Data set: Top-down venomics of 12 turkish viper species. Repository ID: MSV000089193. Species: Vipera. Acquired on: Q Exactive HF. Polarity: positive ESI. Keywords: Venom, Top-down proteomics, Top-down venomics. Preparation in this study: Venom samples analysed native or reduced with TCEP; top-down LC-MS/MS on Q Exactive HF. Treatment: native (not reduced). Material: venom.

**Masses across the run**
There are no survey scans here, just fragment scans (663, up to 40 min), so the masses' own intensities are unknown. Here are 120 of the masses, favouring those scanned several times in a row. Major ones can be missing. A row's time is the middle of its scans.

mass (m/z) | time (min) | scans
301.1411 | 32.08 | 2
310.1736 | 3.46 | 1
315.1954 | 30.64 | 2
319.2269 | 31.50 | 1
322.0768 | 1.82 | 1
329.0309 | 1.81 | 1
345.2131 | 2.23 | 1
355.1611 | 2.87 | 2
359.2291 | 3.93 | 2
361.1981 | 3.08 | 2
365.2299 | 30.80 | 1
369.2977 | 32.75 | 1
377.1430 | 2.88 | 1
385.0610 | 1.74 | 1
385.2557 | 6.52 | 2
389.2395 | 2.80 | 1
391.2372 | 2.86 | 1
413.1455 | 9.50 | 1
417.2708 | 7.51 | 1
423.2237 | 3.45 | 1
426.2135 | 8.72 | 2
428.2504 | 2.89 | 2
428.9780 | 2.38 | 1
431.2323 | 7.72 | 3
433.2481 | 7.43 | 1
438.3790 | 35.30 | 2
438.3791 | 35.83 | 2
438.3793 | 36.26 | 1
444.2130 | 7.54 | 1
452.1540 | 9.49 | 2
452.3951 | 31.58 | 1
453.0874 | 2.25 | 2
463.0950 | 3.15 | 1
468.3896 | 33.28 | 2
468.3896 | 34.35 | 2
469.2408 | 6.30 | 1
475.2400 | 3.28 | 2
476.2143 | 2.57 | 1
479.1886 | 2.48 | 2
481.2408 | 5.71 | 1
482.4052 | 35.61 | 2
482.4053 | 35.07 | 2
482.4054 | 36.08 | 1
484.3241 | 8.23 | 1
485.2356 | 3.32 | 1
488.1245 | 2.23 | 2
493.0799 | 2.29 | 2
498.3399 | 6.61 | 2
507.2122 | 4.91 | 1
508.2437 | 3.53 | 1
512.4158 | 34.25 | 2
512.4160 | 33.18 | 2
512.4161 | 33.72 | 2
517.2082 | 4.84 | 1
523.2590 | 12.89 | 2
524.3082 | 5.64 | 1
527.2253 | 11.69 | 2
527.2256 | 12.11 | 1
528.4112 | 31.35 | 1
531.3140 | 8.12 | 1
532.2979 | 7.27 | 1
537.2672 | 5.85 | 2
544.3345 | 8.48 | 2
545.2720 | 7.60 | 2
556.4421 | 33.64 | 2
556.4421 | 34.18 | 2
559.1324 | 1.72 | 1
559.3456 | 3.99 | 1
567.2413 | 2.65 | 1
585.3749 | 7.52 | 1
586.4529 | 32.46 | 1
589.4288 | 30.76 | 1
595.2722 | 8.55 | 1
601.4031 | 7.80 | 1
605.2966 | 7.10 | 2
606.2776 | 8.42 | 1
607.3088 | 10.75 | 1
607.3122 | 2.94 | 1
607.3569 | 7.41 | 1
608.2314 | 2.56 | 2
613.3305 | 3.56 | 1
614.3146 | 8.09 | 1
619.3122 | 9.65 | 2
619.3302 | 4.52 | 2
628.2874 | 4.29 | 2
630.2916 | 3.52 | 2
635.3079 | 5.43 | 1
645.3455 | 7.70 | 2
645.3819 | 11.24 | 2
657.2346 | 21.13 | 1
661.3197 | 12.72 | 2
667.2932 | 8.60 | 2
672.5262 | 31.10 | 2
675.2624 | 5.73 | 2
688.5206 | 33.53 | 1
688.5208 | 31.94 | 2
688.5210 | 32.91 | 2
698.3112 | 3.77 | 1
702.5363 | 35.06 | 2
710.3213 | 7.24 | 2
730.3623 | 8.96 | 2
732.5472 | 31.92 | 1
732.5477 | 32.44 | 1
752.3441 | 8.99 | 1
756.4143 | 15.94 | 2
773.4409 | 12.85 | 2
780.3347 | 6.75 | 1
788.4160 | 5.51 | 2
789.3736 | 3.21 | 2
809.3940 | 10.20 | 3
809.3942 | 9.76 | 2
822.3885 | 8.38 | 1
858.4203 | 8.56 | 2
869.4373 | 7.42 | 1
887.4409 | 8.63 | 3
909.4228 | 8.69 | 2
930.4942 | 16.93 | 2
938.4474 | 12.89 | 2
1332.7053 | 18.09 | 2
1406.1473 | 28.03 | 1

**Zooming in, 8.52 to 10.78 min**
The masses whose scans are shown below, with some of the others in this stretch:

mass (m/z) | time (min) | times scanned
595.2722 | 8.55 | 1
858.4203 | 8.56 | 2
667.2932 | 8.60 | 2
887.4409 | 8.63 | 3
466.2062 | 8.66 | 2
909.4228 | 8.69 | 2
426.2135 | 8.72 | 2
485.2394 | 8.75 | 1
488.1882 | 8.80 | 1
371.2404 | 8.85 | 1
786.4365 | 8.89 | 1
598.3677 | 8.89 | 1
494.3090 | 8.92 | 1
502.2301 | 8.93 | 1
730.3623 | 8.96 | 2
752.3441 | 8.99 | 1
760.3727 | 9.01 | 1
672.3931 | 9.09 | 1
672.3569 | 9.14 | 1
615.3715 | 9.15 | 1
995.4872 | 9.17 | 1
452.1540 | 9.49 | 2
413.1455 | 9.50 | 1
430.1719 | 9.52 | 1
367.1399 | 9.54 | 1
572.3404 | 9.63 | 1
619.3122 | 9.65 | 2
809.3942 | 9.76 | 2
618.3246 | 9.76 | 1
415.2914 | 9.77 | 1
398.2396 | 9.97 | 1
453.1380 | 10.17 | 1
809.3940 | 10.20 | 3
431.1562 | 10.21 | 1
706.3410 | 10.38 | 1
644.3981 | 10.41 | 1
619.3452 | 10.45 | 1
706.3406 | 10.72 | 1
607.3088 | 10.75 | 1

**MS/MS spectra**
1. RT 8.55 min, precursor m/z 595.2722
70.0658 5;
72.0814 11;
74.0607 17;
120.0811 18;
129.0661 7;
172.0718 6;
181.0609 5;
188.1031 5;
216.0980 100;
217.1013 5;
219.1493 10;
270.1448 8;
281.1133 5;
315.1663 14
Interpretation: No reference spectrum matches. No formula scored well. Fragments with one fitting formula: 172.0718 C6H10N3O3+, 129.0661 C5H9N2O2+, 120.0811 C8H10N+, 74.0607 C3H8NO+, 72.0814 C4H10N+. Possible markers: 120.0811 (phenylalanine immonium).

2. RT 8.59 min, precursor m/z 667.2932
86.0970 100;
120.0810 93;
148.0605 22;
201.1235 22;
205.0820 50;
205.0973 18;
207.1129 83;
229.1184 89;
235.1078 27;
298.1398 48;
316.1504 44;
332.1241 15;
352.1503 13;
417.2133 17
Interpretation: Fragment formulas: 229.1184 C10H17N2O4+, 120.0810 C8H10N+, 86.0970 C5H12N+. Ion C29H43N6O12+, likely [M+H]+ of C29H42N6O12; structure open. Estimated probability 1.00. Class: Polypeptides.

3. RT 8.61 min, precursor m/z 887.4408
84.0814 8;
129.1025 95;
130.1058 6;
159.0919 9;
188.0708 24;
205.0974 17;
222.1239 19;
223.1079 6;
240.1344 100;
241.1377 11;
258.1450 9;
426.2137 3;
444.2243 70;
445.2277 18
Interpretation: Fragments: 258.1450 C11H20N3O4+, 240.1344 C11H18N3O3+, 222.1239 C11H16N3O2+, 205.0974 C11H13N2O2+, 188.0708 C11H10NO2+, 129.1025 C6H13N2O+. Ion formula C44H59N10O10+; adduct and structure open. Estimated probability 0.98. Class: Carboxylic acids and derivatives.

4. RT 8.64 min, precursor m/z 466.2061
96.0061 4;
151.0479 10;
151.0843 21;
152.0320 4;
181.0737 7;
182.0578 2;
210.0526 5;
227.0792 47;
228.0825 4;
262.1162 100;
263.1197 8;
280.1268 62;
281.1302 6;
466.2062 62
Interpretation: Assigned product ions: 280.1268 C11H19N3NaO4+, 151.0843 C6H12N2NaO+, 151.0479 C5H8N2NaO2+. Likely NCCCCC(NC(=O)C1CCC(=O)N1)C(=O)NC(Cc1c[nH]c2ccccc12)C(=O)O or a close isomer (C22H29N5O5, [M+Na]+). Estimated probability 0.74. Class: Carboxylic acids and derivatives.

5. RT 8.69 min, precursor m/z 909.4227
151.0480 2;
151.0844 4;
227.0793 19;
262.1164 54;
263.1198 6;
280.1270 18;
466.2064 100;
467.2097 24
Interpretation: Elutes with scan 4, and together they fit one molecule, C22H29N5O5, as [M+Na]+ there and [2M+Na]+ here. The ion is then C44H58N10NaO10+.

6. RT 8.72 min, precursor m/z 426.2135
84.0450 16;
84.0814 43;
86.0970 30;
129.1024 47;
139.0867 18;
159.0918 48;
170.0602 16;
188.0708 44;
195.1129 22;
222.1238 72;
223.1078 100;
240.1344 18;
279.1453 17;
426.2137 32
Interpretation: Fragment formulas: 223.1078 C11H15N2O3+, 222.1238 C11H16N3O2+. Ion formula C22H28N5O4+; adduct and structure open. Estimated probability 0.97.

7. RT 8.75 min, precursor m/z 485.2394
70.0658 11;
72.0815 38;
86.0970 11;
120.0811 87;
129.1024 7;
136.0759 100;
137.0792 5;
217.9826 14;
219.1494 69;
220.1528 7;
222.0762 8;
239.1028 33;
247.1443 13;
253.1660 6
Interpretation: Peaks explained: 136.0759 C8H10NO+, 120.0811 C8H10N+. Ion C25H33N4O6+, likely [M+H]+ of C25H32N4O6; structure open. Estimated probability 0.99. Class: Polypeptides.
Chance of each structure for C25H32N4O6 [M+H]+:
  CC(C)C(NC(=O)C(N)Cc1ccccc1)C(=O)NC(Cc1ccc(O)cc1)C(=O)NCC(=O)O (in silico), p=0.21
  not listed, p=0.79

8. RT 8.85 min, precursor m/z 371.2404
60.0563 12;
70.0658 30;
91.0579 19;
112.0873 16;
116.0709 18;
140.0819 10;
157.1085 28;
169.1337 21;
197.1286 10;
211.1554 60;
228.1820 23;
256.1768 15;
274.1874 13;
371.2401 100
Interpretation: Assigned ions: 211.1554 C10H19N4O+, 157.1085 C6H13N4O+, 70.0658 C4H8N+. Tentatively Arg-Val-Pro, CC(C)C(NC(=O)C(N)CCCN=C(N)N)C(=O)N1CCCC1C(=O)O or a related isomer (C16H30N6O4, [M+H]+). Estimated probability 0.51. Class: Carboxylic acids and derivatives.
Chance of each structure for C16H30N6O4 [M+H]+:
  Arg-Val-Pro, CC(C)C(NC(=O)C(N)CCCN=C(N)N)C(=O)N1CCCC1C(=O)O, p=0.22
  not listed, p=0.78

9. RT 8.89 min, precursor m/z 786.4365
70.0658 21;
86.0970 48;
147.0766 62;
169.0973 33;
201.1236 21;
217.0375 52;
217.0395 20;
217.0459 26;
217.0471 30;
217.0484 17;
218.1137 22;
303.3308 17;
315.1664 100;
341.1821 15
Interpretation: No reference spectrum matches. No formula scored well. Fragments with one fitting formula: 147.0766 C5H11N2O3+, 86.0970 C5H12N+, 70.0658 C4H8N+. Possible markers: 86.0970 (leucine or isoleucine immonium), 70.0658 (proline immonium).

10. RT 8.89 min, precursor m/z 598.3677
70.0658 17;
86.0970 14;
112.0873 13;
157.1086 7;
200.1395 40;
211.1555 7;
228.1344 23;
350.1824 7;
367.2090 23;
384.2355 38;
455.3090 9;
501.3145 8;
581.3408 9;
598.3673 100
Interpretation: Fragment formulas: 384.2355 C16H30N7O4+, 228.1344 C10H18N3O3+, 200.1395 C9H18N3O2+, 70.0658 C4H8N+. Ion C26H48N9O7+, likely [M+H]+ of C26H47N9O7; structure open. Estimated probability 1.00.

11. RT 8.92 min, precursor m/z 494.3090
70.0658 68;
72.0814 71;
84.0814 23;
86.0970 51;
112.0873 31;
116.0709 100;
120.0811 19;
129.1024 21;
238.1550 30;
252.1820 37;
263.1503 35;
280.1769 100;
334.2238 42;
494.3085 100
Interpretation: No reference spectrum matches. No formula scored well. Fragments with one fitting formula: 116.0709 C5H10NO2+, 112.0873 C5H10N3+, 86.0970 C5H12N+, 72.0814 C4H10N+, 70.0658 C4H8N+. Possible markers: 86.0970 (leucine or isoleucine immonium), 70.0658 (proline immonium).

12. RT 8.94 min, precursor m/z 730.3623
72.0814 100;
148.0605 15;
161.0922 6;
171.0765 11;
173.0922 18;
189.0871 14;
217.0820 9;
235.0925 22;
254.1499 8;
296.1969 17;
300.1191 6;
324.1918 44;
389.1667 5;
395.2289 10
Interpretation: Assigned product ions: 235.0925 C8H15N2O6+, 189.0871 C7H13N2O4+, 173.0922 C7H13N2O3+, 171.0765 C7H11N2O3+, 148.0605 C5H10NO4+, 72.0814 C4H10N+. Ion C31H52N7O13+, likely [M+H]+ of C31H51N7O13; structure open. Estimated probability 0.94. Class: Polypeptides.

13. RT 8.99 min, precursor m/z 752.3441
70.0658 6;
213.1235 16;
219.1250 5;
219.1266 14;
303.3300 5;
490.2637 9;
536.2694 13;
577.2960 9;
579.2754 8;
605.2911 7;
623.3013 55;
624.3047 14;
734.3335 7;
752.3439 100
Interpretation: Elutes with scan 12, and together they fit one molecule, C31H51N7O13, as [M+H]+ there and [M+Na]+ here. So this ion is probably C31H51N7NaO13+.

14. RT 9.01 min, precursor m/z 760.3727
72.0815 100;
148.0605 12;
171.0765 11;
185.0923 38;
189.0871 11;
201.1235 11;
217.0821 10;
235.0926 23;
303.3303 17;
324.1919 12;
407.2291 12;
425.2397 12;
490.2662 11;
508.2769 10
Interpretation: Tentative composition C32H54N7O14+. This spectrum alone may not be enough to confirm it. Estimated probability 0.53.

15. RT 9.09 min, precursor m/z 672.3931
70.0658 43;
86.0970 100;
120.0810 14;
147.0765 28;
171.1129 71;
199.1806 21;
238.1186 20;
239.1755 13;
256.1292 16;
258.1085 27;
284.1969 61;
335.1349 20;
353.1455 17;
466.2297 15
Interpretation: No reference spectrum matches. No formula scored well. Fragments with one fitting formula: 147.0765 C5H11N2O3+, 120.0810 C8H10N+, 86.0970 C5H12N+, 70.0658 C4H8N+. Possible markers: 86.0970 (leucine or isoleucine immonium), 70.0658 (proline immonium).

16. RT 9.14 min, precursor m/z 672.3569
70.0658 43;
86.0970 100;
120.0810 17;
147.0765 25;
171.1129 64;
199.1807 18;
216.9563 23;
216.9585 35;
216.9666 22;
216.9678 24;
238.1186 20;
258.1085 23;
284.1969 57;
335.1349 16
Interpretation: Tentative composition C29H50N7O11+. This spectrum alone may not be enough to confirm it. Estimated probability 0.63.

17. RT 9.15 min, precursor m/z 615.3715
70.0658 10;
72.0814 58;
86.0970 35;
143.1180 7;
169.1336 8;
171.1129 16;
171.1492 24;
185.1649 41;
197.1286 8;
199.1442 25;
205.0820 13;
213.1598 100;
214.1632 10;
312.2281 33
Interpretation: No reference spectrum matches. Formula candidates: C28H51N6O9+, score 0.17. Fragments with one fitting formula: 143.1180 C7H15N2O+, 86.0970 C5H12N+, 72.0814 C4H10N+, 70.0658 C4H8N+. Possible markers: 86.0970 (leucine or isoleucine immonium).

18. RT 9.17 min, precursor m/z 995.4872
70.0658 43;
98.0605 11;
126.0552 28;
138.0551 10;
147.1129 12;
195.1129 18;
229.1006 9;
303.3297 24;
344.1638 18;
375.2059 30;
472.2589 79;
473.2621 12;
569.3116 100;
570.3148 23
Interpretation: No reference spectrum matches. No formula scored well. Fragments with one fitting formula: 147.1129 C6H15N2O2+, 138.0551 C7H8NO2+, 126.0552 C6H8NO2+, 98.0605 C5H8NO+, 70.0658 C4H8N+. Possible markers: 70.0658 (proline immonium).

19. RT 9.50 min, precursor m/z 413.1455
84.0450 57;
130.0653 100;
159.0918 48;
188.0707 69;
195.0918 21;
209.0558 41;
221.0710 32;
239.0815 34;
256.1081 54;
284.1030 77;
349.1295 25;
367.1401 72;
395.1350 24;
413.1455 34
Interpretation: Assigned ions: 367.1401 C19H19N4O4+, 284.1030 C15H14N3O3+, 256.1081 C14H14N3O2+, 188.0707 C11H10NO2+, 130.0653 C9H8N+, 84.0450 C4H6NO+. Ion formula C20H21N4O6+; adduct and structure open. Estimated probability 0.98. Class: Carboxylic acids and derivatives.

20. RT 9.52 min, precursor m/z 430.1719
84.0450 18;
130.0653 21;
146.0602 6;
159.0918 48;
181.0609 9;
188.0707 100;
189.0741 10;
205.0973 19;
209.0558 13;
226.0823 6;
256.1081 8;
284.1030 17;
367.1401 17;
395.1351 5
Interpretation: Fragments: 367.1401 C19H19N4O4+, 205.0973 C11H13N2O2+, 188.0707 C11H10NO2+, 159.0918 C10H11N2+, 130.0653 C9H8N+, 84.0450 C4H6NO+. Tentatively NC(=O)CC(NC(=O)C1CCC(=O)N1)C(=O)NC(Cc1c[nH]c2ccccc12)C(=O)O or a related isomer (C20H23N5O6, [M+H]+). Estimated probability 0.52.
Chance of each structure:
  NC(=O)CC(NC(=O)C1CCC(=O)N1)C(=O)NC(Cc1c[nH]c2ccccc12)C(=O)O as [M+H]+, p=0.32
  NC(=O)CC(NC(=O)C(N)CCC(=O)O)C(=O)NC(Cc1c[nH]c2ccccc12)C(=O)O as [M+H-H2O]+, p=0.11
  NC(=O)CC(NC(=O)C1NCCC1=O)C(=O)NC(Cc1c[nH]c2ccccc12)C(=O)O as [M+H]+, p=0.04
  not listed, p=0.53

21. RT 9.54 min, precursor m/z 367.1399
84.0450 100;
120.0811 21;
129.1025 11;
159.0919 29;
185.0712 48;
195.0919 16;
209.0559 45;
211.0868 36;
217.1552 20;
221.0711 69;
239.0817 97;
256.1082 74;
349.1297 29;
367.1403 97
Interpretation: Fragment formulas: 256.1082 C14H14N3O2+, 239.0817 C14H11N2O2+, 221.0711 C14H9N2O+, 209.0559 C9H9N2O4+, 185.0712 C11H9N2O+, 84.0450 C4H6NO+. Ion formula C19H19N4O4+; adduct and structure open. Estimated probability 0.97.

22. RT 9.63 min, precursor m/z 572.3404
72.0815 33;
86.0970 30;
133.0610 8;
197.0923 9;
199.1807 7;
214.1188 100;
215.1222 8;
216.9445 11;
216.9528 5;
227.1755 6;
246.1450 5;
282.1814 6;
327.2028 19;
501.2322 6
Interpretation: Assigned ions: 214.1188 C9H16N3O3+, 197.0923 C9H13N2O3+, 86.0970 C5H12N+, 72.0815 C4H10N+. Tentative composition C25H46N7O8+. Estimated probability 0.70.
Chance of each structure for C25H45N7O8 [M+H]+:
  CCC(C)C(NC(=O)C(N)CCC(N)=O)C(=O)NC(C(=O)NCC(=O)NCC(=O)NC(C(=O)O)C(C)C)C(C)C, p=0.12
  CC(C)CC(NC(=O)C(NC(=O)CNC(=O)CN)C(C)C)C(=O)NC(C(=O)NC(CCC(N)=O)C(=O)O)C(C)C, p=0.04
  not listed, p=0.84

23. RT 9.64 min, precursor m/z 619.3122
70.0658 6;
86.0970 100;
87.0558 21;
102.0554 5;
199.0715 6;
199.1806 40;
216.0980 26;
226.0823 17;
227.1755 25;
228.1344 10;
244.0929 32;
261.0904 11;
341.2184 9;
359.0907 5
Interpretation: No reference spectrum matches. No formula scored well. Fragments with one fitting formula: 87.0558 C3H7N2O+, 86.0970 C5H12N+, 70.0658 C4H8N+. Possible markers: 86.0970 (leucine or isoleucine immonium).

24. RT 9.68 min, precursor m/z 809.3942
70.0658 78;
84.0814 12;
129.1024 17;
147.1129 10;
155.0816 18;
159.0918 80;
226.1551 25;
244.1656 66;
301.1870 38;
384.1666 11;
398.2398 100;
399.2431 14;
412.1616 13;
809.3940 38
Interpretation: Peaks explained: 244.1656 C11H22N3O3+, 159.0918 C10H11N2+, 70.0658 C4H8N+. Ion C38H53N10O10+, likely [M+H]+ of C38H52N10O10; structure open. Estimated probability 0.95. Class: Peptidomimetics.
Chance of each structure for C38H52N10O10 [M+H]+:
  NCCCCC(NC(=O)C1CCCN1C(=O)CNC(=O)C1CCCN1C(=O)C(Cc1c[nH]c2ccccc12)NC(=O)C(CC(N)=O)NC(=O)C1CCC(=O)N1)C(=O)O (in silico), p=0.13
  not listed, p=0.87

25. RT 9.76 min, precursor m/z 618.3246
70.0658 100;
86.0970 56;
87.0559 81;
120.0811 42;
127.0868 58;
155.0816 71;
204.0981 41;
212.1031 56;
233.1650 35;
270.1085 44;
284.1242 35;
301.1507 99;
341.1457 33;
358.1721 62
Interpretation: Fragments: 87.0559 C3H7N2O+, 70.0658 C4H8N+. Tentative composition C29H44N7O8+. Estimated probability 0.80.

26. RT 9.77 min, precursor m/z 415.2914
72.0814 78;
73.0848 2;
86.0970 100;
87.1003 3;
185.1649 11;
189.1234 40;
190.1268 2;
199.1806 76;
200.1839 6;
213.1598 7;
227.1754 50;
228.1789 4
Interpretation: Ion C20H39N4O5+, likely [M+H]+ of C20H38N4O5; structure open. Estimated probability 0.96.

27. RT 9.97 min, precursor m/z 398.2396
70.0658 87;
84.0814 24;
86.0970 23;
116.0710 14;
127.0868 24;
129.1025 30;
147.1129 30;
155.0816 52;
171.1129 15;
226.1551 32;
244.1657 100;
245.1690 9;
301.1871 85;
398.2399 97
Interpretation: Fragments: 244.1657 C11H22N3O3+, 70.0658 C4H8N+. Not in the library, but it fragments like prolylprolyllysine (NCCCCC(NC(=O)C1CCCN1C(=O)C1CCCN1)C(=O)O) offset by +57.0215 = +C2H3NO. So [M+H]+ of C18H31N5O5. Treat the relationship as a lead only.

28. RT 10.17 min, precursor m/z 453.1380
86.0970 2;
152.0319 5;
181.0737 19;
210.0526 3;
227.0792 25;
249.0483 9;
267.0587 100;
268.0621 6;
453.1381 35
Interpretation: Ion C20H22N4NaO7+, likely [M+Na]+ of C20H22N4O7; structure open. Estimated probability 0.92. Class: Carboxylic acids and derivatives. Another ion of the same compound would help confirm this.

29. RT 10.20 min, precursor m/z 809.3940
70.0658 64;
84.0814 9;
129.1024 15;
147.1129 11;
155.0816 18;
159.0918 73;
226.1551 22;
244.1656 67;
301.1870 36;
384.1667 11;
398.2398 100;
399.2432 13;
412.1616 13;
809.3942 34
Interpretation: Fragments: 244.1656 C11H22N3O3+, 226.1551 C11H20N3O2+, 159.0918 C10H11N2+, 155.0816 C7H11N2O2+, 129.1024 C6H13N2O+, 70.0658 C4H8N+. Ion C38H53N10O10+, likely [M+H]+ of C38H52N10O10; structure open. Estimated probability 0.95. Class: Peptidomimetics.
Chance of each structure for C38H52N10O10 [M+H]+:
  NCCCCC(NC(=O)C1CCCN1C(=O)CNC(=O)C1CCCN1C(=O)C(Cc1c[nH]c2ccccc12)NC(=O)C(CC(N)=O)NC(=O)C1CCC(=O)N1)C(=O)O (in silico), p=0.13
  not listed, p=0.87

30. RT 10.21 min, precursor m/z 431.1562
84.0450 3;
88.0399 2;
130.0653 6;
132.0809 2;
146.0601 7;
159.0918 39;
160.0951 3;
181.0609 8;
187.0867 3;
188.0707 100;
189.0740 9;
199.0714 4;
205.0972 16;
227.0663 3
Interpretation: Elutes with scan 28, and together they fit one molecule, C20H22N4O7, as [M+Na]+ there and [M+H]+ here. The ion is then C20H23N4O7+.
Chance of each structure:
  O=C(O)CC(NC(=O)C1CCC(=O)N1)C(=O)NC(Cc1c[nH]c2ccccc12)C(=O)O as [M+H]+ (in silico), p=0.18
  NC(CCC(=O)O)C(=O)NC(CC(=O)O)C(=O)NC(Cc1c[nH]c2ccccc12)C(=O)O as [M+H-H2O]+, p=0.06
  not listed, p=0.76

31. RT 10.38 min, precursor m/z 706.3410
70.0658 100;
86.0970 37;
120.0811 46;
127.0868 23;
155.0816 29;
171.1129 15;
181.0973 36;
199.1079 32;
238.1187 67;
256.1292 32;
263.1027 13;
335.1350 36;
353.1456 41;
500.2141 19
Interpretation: Peaks explained: 238.1187 C11H16N3O3+, 70.0658 C4H8N+. Ion C32H48N7O11+, likely [M+H]+ of C32H47N7O11; structure open. Estimated probability 0.93. Class: Polypeptides.

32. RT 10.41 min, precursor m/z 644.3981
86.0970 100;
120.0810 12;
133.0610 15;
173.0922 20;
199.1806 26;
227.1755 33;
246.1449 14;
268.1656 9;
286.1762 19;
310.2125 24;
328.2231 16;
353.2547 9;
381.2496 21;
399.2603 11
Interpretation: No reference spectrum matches. No formula scored well. Fragments with one fitting formula: 173.0922 C7H13N2O3+, 120.0810 C8H10N+, 86.0970 C5H12N+. Possible markers: 86.0970 (leucine or isoleucine immonium).

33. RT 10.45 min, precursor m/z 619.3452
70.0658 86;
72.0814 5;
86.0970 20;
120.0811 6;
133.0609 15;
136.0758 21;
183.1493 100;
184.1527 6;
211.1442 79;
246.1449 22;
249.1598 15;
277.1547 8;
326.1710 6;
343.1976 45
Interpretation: Assigned ions: 343.1976 C15H27N4O5+, 211.1442 C11H19N2O2+, 183.1493 C10H19N2O+, 70.0658 C4H8N+. Ion C30H47N6O8+, likely [M+H]+ of C30H46N6O8; structure open. Estimated probability 0.99.

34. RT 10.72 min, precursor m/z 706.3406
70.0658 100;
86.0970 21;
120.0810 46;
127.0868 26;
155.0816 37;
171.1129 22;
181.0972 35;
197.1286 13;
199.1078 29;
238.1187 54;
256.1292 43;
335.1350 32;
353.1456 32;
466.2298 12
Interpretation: Peaks explained: 238.1187 C11H16N3O3+, 120.0810 C8H10N+, 70.0658 C4H8N+. Ion C32H48N7O11+, likely [M+H]+ of C32H47N7O11; structure open. Estimated probability 0.93.

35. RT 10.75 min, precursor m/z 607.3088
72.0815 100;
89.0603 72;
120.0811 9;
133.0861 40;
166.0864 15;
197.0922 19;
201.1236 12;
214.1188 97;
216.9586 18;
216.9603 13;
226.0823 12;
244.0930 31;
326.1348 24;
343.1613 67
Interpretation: Peaks explained: 343.1613 C14H23N4O6+, 244.0930 C9H14N3O5+, 214.1188 C9H16N3O3+, 133.0861 C6H13O3+, 89.0603 C4H9O2+, 72.0815 C4H10N+. Ion C28H43N6O9+, likely [M+H]+ of C28H42N6O9; structure open. Estimated probability 0.99. Class: Carboxylic acids and derivatives.
Chance of each structure for C28H42N6O9 [M+H]+:
  CC(C)C(N)C(=O)NC(CC(N)=O)C(=O)NC(CCC(=O)O)C(=O)NC(C(=O)NC(Cc1ccccc1)C(=O)O)C(C)C (in silico), p=0.12
  not listed, p=0.88

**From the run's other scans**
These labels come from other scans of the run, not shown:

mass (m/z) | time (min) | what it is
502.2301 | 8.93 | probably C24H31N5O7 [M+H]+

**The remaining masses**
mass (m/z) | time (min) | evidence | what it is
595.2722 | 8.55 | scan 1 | not assigned
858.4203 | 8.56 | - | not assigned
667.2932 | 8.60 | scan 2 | probably C29H42N6O12 [M+H]+
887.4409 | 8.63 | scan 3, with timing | probably [2M+H]+ of the molecule that gives 466.2062 (C22H29N5O5)
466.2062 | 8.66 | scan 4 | likely NCCCCC(NC(=O)C1CCC(=O)N1)C(=O)NC(Cc1c[nH]c2ccccc12)C(=O)O or an isomer, C22H29N5O5 [M+Na]+
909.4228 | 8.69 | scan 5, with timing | probably [2M+Na]+ of the molecule that gives 466.2062 (C22H29N5O5)
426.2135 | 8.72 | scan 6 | C22H28N5O4+
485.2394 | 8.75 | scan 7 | probably C25H32N4O6 [M+H]+
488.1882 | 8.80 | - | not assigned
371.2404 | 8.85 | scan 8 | tentatively Arg-Val-Pro or an isomer, C16H30N6O4 [M+H]+
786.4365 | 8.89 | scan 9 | not assigned
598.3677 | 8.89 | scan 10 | probably C26H47N9O7 [M+H]+
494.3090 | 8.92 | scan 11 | not assigned
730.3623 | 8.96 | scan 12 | probably C31H51N7O13 [M+H]+
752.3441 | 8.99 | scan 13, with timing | probably [M+Na]+ of the molecule that gives 730.3623 (C31H51N7O13)
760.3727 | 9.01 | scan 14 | tentatively C32H54N7O14+
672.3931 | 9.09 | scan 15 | not assigned
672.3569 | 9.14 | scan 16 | tentatively C29H50N7O11+
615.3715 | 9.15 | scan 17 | not assigned
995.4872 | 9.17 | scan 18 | not assigned
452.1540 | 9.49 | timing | probably [M+Na]+ of the molecule that gives 430.1719 (C20H23N5O6)
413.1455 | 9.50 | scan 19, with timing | probably [M+H-NH3]+ of the molecule that gives 430.1719 (C20H23N5O6)
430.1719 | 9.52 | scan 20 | tentatively NC(=O)CC(NC(=O)C1CCC(=O)N1)C(=O)NC(Cc1c[nH]c2ccccc12)C(=O)O or an isomer, C20H23N5O6 [M+H]+
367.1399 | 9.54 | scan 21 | C19H19N4O4+
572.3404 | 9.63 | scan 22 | tentatively C25H46N7O8+
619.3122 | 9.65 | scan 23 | not assigned
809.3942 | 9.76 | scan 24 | probably C38H52N10O10 [M+H]+
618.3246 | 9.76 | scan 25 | tentatively C29H44N7O8+
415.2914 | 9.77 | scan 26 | probably C20H38N4O5 [M+H]+
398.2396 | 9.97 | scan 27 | probably C18H31N5O5 [M+H]+
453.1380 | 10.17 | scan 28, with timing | probably [M+Na]+ of the molecule that gives 431.1562 (C20H22N4O7)
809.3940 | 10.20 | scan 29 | probably C38H52N10O10 [M+H]+
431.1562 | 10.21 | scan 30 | probably C20H22N4O7 [M+H]+
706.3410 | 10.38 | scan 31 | probably C32H47N7O11 [M+H]+
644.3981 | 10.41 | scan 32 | not assigned
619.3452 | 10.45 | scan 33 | probably C30H46N6O8 [M+H]+
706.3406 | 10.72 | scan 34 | probably C32H47N7O11 [M+H]+
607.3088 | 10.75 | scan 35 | probably C28H42N6O9 [M+H]+

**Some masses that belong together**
- At 8.66 min, 3 masses probably come from one molecule, likely NCCCCC(NC(=O)C1CCC(=O)N1)C(=O)NC(Cc1c[nH]c2ccccc12)C(=O)O or an isomer (C22H29N5O5): 466.2062 [M+Na]+, 887.4409 [2M+H]+ and 909.4228 [2M+Na]+.
- At 8.96 min, 2 masses probably come from one molecule, C31H51N7O13: 730.3623 [M+H]+ and 752.3441 [M+Na]+.
- At 9.52 min, 3 masses probably come from one molecule, tentatively NC(=O)CC(NC(=O)C1CCC(=O)N1)C(=O)NC(Cc1c[nH]c2ccccc12)C(=O)O or an isomer (C20H23N5O6): 430.1719 [M+H]+, 452.1540 [M+Na]+ and 413.1455 [M+H-NH3]+.
- At 10.21 min, 2 masses probably come from one molecule, C20H22N4O7: 431.1562 [M+H]+ and 453.1380 [M+Na]+.